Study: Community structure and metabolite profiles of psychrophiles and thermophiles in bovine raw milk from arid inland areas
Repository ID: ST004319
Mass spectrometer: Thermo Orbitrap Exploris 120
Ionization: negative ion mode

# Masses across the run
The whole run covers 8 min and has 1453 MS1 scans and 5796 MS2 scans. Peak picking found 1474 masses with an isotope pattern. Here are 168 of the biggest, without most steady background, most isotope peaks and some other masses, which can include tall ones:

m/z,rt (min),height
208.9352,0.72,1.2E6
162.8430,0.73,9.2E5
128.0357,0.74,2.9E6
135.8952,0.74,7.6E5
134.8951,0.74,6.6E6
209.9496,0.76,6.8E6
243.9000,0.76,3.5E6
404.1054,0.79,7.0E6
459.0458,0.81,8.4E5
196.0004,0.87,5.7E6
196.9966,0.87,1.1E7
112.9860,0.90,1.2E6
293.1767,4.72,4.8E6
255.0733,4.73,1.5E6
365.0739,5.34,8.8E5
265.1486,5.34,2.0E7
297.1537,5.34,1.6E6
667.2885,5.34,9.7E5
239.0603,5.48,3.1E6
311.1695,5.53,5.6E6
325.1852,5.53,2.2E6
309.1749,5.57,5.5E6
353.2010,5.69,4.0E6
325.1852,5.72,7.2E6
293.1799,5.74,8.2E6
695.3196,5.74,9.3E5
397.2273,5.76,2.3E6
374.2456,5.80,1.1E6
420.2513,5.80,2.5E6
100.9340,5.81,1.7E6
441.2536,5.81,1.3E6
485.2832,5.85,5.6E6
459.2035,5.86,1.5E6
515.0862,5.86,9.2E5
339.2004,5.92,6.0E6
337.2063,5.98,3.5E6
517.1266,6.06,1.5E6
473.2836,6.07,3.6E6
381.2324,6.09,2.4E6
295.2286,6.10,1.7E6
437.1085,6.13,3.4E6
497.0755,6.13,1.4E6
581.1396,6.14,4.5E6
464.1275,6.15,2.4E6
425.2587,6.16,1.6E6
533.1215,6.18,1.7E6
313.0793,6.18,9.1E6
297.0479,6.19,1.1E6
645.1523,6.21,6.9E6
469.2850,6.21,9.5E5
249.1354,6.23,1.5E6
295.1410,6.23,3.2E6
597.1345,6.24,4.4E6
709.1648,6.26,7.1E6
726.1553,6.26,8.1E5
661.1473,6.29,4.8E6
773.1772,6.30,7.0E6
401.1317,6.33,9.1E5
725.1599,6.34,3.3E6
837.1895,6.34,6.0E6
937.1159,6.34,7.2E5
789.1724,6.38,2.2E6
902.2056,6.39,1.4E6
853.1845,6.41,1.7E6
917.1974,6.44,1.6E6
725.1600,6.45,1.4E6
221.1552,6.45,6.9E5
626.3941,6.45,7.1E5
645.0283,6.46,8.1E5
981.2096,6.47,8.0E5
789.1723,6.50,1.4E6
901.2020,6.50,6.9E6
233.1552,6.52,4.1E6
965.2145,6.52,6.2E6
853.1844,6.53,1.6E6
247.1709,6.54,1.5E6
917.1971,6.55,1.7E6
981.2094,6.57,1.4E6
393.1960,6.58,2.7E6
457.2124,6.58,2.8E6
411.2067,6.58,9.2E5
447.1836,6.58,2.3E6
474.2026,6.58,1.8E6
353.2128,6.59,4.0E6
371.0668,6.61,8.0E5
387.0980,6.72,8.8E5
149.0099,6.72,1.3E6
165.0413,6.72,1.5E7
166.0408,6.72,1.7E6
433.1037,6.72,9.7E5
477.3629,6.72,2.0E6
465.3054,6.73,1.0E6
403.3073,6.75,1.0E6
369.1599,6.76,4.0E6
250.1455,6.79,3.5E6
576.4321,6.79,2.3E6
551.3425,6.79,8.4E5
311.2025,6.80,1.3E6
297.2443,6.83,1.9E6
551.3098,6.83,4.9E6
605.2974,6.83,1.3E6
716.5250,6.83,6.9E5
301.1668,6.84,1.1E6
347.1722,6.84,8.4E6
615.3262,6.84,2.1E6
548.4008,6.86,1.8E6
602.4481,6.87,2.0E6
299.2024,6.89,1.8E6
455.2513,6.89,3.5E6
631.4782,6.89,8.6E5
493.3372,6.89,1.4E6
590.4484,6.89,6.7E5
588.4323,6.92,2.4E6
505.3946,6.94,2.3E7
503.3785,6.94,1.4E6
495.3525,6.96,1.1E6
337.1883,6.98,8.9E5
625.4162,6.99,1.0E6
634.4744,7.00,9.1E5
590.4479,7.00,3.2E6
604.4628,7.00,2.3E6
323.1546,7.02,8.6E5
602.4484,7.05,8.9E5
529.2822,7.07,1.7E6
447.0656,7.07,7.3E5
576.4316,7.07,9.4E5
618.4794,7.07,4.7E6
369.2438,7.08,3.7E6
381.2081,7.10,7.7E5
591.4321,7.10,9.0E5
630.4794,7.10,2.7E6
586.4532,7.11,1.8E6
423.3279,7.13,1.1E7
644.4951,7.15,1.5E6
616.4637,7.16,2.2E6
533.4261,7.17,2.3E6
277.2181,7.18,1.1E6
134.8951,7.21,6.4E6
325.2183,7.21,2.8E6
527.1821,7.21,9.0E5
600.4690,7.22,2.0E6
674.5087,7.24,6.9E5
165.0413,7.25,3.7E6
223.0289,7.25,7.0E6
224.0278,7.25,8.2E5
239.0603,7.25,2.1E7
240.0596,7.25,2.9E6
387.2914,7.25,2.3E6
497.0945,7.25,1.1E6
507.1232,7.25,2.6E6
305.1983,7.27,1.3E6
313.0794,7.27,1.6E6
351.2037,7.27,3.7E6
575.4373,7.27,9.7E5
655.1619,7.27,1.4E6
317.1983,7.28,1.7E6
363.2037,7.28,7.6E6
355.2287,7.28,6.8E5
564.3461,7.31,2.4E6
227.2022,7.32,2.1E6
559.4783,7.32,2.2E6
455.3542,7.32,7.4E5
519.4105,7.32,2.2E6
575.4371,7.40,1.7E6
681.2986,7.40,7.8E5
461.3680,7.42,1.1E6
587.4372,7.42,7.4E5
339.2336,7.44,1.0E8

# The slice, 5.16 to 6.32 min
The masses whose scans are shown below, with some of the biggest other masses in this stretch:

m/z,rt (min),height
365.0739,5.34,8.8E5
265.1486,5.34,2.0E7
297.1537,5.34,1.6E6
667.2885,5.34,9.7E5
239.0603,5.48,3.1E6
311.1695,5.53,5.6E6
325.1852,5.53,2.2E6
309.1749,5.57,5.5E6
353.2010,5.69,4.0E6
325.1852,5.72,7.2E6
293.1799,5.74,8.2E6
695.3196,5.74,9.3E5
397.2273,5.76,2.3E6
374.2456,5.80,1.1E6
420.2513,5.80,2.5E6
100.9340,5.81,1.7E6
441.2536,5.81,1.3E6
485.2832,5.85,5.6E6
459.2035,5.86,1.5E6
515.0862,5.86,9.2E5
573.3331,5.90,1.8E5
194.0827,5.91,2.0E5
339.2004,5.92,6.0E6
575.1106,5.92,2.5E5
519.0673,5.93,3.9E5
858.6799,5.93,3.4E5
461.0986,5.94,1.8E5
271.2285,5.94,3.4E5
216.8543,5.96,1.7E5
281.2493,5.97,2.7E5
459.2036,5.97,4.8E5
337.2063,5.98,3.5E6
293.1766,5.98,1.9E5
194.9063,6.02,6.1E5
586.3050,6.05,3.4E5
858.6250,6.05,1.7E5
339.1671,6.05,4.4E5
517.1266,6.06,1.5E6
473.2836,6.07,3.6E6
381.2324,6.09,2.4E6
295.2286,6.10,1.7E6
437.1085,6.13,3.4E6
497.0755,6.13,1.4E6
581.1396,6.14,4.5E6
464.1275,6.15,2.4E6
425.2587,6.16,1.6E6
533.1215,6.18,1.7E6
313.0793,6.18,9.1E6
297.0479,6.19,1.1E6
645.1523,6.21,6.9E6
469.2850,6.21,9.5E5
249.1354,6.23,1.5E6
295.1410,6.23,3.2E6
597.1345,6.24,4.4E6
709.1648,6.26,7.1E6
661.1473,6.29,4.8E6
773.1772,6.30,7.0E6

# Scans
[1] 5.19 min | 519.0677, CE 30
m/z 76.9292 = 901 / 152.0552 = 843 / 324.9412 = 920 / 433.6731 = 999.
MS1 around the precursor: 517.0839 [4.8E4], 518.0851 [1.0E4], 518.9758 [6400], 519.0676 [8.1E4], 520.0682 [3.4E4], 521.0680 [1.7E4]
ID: Likely inorganic or metal-containing ion.

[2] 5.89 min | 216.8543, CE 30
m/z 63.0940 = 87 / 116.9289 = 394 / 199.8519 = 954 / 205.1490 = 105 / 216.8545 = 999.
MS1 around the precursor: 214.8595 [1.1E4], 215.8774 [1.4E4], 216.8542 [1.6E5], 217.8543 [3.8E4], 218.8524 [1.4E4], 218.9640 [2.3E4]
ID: Likely inorganic or metal-containing ion.

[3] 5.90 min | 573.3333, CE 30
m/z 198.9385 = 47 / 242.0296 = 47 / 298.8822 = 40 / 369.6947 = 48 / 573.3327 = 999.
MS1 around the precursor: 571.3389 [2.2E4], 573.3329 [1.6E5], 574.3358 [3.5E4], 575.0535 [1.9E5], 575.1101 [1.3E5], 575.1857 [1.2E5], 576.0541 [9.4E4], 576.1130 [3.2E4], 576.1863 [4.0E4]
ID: Ion formula probably C26H53O11S-. This scan alone may not settle the call.

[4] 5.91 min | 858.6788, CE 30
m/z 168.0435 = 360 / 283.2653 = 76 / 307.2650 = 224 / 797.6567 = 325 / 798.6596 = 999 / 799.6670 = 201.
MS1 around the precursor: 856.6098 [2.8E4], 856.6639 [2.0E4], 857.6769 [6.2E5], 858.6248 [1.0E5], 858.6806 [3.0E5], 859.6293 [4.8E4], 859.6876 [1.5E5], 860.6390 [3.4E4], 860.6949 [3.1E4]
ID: Ion formula probably C48H94N2O8P-. The selected precursor is its M+1 isotope peak.

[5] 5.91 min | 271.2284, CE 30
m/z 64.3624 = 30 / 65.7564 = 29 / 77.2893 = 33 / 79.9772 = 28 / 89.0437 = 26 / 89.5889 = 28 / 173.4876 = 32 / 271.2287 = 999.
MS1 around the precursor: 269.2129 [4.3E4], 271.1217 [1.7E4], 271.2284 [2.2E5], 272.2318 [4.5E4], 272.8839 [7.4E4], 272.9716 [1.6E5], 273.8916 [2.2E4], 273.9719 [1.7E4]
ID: Ion formula C16H31O3-; adduct and structure open. This scan alone may not settle the call.

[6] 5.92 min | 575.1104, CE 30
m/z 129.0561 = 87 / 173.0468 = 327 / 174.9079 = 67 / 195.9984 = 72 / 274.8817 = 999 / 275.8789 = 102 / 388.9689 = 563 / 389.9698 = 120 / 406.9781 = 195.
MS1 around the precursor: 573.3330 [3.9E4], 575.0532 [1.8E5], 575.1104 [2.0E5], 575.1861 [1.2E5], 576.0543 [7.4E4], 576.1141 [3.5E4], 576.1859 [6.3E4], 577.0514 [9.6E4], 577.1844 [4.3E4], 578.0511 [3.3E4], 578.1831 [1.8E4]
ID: Likely inorganic or metal-containing ion. The spectrum may be mixed.

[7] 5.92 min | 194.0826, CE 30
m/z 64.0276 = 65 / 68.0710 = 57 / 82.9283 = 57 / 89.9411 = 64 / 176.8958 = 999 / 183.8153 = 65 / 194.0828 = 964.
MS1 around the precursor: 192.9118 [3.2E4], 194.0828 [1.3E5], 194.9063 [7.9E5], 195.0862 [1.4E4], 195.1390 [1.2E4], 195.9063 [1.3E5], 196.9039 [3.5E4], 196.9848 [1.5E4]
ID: Ion formula probably C10H12NO3-. Much of the strong signal is not assigned to this ion.

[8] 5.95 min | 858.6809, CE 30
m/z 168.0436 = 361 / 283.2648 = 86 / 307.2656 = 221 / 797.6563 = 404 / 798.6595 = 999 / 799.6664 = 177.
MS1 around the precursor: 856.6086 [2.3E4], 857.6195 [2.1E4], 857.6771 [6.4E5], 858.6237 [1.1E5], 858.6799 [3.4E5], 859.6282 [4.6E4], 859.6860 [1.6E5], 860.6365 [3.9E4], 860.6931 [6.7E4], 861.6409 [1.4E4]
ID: Ion formula probably C48H94N2O8P-. The selected precursor is its M+1 isotope peak.

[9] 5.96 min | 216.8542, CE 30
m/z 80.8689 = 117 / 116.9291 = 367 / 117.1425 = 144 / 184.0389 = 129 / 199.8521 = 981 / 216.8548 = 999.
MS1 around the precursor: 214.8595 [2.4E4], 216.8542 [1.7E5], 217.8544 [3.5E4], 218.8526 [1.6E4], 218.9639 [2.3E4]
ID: Likely inorganic or metal-containing ion.

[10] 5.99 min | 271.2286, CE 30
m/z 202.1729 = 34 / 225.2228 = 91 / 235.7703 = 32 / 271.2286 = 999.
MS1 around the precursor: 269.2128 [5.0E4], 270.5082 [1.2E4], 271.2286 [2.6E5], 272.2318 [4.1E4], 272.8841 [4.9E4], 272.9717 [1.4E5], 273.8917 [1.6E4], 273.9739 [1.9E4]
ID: Ion formula C16H31O3-; adduct and structure open. Class: Fatty Acyls.
Peak formulas, by exact mass: 271.2286: C16H31O3- (precursor) | 225.2228: C15H29O- | 202.1729: C15H22-•

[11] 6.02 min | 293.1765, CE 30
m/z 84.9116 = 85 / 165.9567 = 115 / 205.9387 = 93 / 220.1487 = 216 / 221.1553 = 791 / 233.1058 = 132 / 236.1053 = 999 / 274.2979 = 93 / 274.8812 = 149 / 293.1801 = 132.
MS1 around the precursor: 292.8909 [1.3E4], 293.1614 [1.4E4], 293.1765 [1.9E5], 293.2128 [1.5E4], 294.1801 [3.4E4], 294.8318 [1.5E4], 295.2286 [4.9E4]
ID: Ion formula C17H25O4-; adduct and structure open. This scan alone may not settle the call.
Peak formulas, by exact mass: 293.1801: C17H25O4- (precursor) | 236.1053: C13H16O4-• | 221.1553: C14H21O2-
Candidates for C17H26O4 [M-H]-, with the chance of each: ethyl 2,5-ditert-butyl-3,4-dihydroxybenzoate, CCOC(=O)c1cc(C(C)(C)C)c(O)c(O)c1C(C)(C)C (0.04) | CC(C)(C)C1=CC(O)(CCC(=O)O)C=C(C(C)(C)C)C1=O (0.04) | (3,5-ditert-butyl-4-hydroxyphenyl) 3-hydroxypropanoate, CC(C)(C)c1cc(OC(=O)CCO)cc(C(C)(C)C)c1O (0.03) | not listed (0.89)

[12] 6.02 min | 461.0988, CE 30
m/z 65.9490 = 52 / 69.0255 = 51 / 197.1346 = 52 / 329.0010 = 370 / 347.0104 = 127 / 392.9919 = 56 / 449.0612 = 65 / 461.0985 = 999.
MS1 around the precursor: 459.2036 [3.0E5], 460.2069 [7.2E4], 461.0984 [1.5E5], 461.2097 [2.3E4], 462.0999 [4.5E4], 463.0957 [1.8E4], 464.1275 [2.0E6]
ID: Ranked ion formulas (unconfirmed): C16H21N4O10S- 0.33.

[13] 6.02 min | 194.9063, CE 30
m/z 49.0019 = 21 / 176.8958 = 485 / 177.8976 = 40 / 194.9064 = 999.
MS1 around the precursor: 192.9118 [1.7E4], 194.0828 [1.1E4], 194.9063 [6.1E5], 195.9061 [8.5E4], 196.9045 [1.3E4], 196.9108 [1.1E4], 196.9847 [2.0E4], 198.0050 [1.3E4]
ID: Likely inorganic or metal-containing ion.

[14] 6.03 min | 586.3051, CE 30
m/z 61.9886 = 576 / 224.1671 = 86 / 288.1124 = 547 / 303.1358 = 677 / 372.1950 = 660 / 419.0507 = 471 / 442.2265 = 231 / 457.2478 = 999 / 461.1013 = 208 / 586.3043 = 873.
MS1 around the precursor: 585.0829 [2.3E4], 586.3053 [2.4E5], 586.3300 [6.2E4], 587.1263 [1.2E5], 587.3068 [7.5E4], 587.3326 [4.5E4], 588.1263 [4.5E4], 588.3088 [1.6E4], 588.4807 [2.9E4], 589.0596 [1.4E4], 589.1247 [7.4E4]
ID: Ion formula C33H40N5O5-; adduct and structure open. Class: Carboxylic acids and derivatives.
Peak formulas, by exact mass: 586.3043: C33H40N5O5- (precursor) | 457.2478: C24H33N4O5- | 442.2265: C26H28N5O2- | 303.1358: C16H19N2O4- | 288.1124: C15H16N2O4-• | 224.1671: C13H22NO2-

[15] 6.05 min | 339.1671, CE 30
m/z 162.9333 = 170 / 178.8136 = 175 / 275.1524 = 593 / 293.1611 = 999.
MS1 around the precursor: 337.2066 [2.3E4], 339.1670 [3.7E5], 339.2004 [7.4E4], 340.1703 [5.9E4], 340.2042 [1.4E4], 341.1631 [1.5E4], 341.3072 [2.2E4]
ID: Ion formula probably C15H31O4S2-.
Peak formulas, by exact mass: 293.1611: C14H29O2S2- | 275.1524: C14H27OS2-

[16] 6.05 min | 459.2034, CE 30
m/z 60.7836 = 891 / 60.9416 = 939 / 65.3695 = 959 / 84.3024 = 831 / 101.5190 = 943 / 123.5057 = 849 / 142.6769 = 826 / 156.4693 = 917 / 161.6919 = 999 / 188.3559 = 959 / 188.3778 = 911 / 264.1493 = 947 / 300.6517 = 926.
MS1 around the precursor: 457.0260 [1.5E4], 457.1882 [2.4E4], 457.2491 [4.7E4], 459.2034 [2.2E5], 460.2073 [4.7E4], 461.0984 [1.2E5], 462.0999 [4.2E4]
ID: Ion formula C25H31O8-; adduct and structure open. This scan alone may not settle the call. Much of the strong signal is not assigned to this ion.

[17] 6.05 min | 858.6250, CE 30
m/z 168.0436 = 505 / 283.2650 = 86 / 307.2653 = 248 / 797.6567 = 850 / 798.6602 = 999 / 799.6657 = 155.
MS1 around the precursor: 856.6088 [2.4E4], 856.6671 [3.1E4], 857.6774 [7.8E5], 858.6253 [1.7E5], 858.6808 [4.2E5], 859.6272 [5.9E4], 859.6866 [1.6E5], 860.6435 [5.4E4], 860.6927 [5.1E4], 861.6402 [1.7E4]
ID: Ion formula probably C47H89NO10P-. The spectrum may be mixed.

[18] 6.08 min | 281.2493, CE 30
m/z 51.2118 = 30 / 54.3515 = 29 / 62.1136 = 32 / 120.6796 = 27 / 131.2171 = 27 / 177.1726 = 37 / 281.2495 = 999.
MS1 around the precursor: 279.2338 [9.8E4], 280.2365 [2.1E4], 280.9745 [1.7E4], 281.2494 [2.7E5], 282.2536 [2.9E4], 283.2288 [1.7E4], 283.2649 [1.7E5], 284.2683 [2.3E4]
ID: Ion formula C18H33O2-; adduct and structure open. This scan alone may not settle the call.

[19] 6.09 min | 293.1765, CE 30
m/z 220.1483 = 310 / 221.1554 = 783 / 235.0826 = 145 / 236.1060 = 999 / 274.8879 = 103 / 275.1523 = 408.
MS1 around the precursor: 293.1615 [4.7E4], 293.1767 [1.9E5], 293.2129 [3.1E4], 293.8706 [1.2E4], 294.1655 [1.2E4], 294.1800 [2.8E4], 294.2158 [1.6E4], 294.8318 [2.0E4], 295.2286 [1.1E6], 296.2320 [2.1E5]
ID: Tentatively CC(C)(C)C1=CC(O)(CCC(=O)O)C=C(C(C)(C)C)C1=O or a related isomer (C17H26O4, [M-H]-).
Peak formulas, by exact mass: 236.1060: C13H16O4-• | 221.1554: C14H21O2- | 220.1483: C14H20O2-•
Candidates for C17H26O4 [M-H]-, with the chance of each: CC(C)(C)C1=CC(O)(CCC(=O)O)C=C(C(C)(C)C)C1=O (0.39) | 2-(3,5-ditert-butyl-4-hydroxyphenoxy)propanoic acid, CC(Oc1cc(C(C)(C)C)c(O)c(C(C)(C)C)c1)C(=O)O (0.10) | not listed (0.51)

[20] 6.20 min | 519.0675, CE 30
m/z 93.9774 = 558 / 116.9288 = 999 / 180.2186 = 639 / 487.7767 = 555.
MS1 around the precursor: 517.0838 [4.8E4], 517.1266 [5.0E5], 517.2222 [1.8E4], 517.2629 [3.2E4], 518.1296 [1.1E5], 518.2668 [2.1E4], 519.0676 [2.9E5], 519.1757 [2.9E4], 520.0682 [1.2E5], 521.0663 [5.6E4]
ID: Likely inorganic or metal-containing ion.

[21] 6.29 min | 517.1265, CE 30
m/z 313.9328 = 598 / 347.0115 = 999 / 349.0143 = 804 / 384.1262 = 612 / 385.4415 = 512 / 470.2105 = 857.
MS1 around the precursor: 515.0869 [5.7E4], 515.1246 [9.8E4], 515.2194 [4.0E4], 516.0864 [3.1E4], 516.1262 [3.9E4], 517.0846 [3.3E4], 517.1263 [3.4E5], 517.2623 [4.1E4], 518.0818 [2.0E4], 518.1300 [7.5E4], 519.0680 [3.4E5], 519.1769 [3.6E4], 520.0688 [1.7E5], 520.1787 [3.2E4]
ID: [M+HCOO]- of C22H16F4N6O2; best candidate, uncertain: Fluzoparib, O=C(c1cc(Cc2n[nH]c(=O)c3ccccc23)ccc1F)N1CCn2nc(C(F)(F)F)nc2C1.

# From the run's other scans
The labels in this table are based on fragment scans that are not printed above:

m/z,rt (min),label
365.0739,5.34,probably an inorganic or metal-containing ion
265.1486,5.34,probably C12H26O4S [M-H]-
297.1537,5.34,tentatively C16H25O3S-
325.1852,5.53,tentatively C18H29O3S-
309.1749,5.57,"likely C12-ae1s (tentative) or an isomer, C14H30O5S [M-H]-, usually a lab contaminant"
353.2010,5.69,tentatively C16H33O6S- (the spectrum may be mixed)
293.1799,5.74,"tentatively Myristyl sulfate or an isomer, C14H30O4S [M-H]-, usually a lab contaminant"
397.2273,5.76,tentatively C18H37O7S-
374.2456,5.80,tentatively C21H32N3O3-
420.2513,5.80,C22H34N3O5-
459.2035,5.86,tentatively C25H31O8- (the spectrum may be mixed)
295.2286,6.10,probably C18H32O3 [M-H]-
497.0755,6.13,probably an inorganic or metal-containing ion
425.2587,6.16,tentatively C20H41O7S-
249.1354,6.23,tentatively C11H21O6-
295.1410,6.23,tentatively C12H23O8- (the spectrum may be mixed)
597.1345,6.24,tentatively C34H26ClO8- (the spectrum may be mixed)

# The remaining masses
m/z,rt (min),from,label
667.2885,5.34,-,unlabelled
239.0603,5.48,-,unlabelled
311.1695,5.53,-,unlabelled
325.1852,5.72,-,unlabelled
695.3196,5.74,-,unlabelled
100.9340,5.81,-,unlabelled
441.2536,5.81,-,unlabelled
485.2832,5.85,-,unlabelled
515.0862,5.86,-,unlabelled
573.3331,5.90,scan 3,tentatively C26H53O11S-
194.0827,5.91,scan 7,tentatively C10H12NO3- (the spectrum may be mixed)
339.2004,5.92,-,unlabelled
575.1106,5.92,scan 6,probably an inorganic or metal-containing ion
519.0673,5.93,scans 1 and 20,probably an inorganic or metal-containing ion
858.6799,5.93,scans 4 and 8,perhaps an isotope peak of C48H94N2O8P-
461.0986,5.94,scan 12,unlabelled
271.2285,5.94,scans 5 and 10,probably C16H31O3-
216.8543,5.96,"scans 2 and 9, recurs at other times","probably an inorganic or metal-containing ion (perhaps background, or a peak's tail)"
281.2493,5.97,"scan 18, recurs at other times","probably C18H33O2- (perhaps background, or a peak's tail)"
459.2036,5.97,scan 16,probably C25H31O8- (the spectrum may be mixed)
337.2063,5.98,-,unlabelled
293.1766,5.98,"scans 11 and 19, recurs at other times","tentatively CC(C)(C)C1=CC(O)(CCC(=O)O)C=C(C(C)(C)C)C1=O or an isomer, C17H26O4 [M-H]-, usually a lab contaminant (perhaps background, or a peak's tail)"
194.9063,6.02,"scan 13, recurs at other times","probably an inorganic or metal-containing ion (perhaps background, or a peak's tail)"
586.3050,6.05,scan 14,C33H40N5O5-
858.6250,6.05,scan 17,tentatively C47H89NO10P- (the spectrum may be mixed)
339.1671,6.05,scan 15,tentatively C15H31O4S2-
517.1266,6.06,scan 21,"tentatively Fluzoparib, C22H16F4N6O2 [M+HCOO]-"
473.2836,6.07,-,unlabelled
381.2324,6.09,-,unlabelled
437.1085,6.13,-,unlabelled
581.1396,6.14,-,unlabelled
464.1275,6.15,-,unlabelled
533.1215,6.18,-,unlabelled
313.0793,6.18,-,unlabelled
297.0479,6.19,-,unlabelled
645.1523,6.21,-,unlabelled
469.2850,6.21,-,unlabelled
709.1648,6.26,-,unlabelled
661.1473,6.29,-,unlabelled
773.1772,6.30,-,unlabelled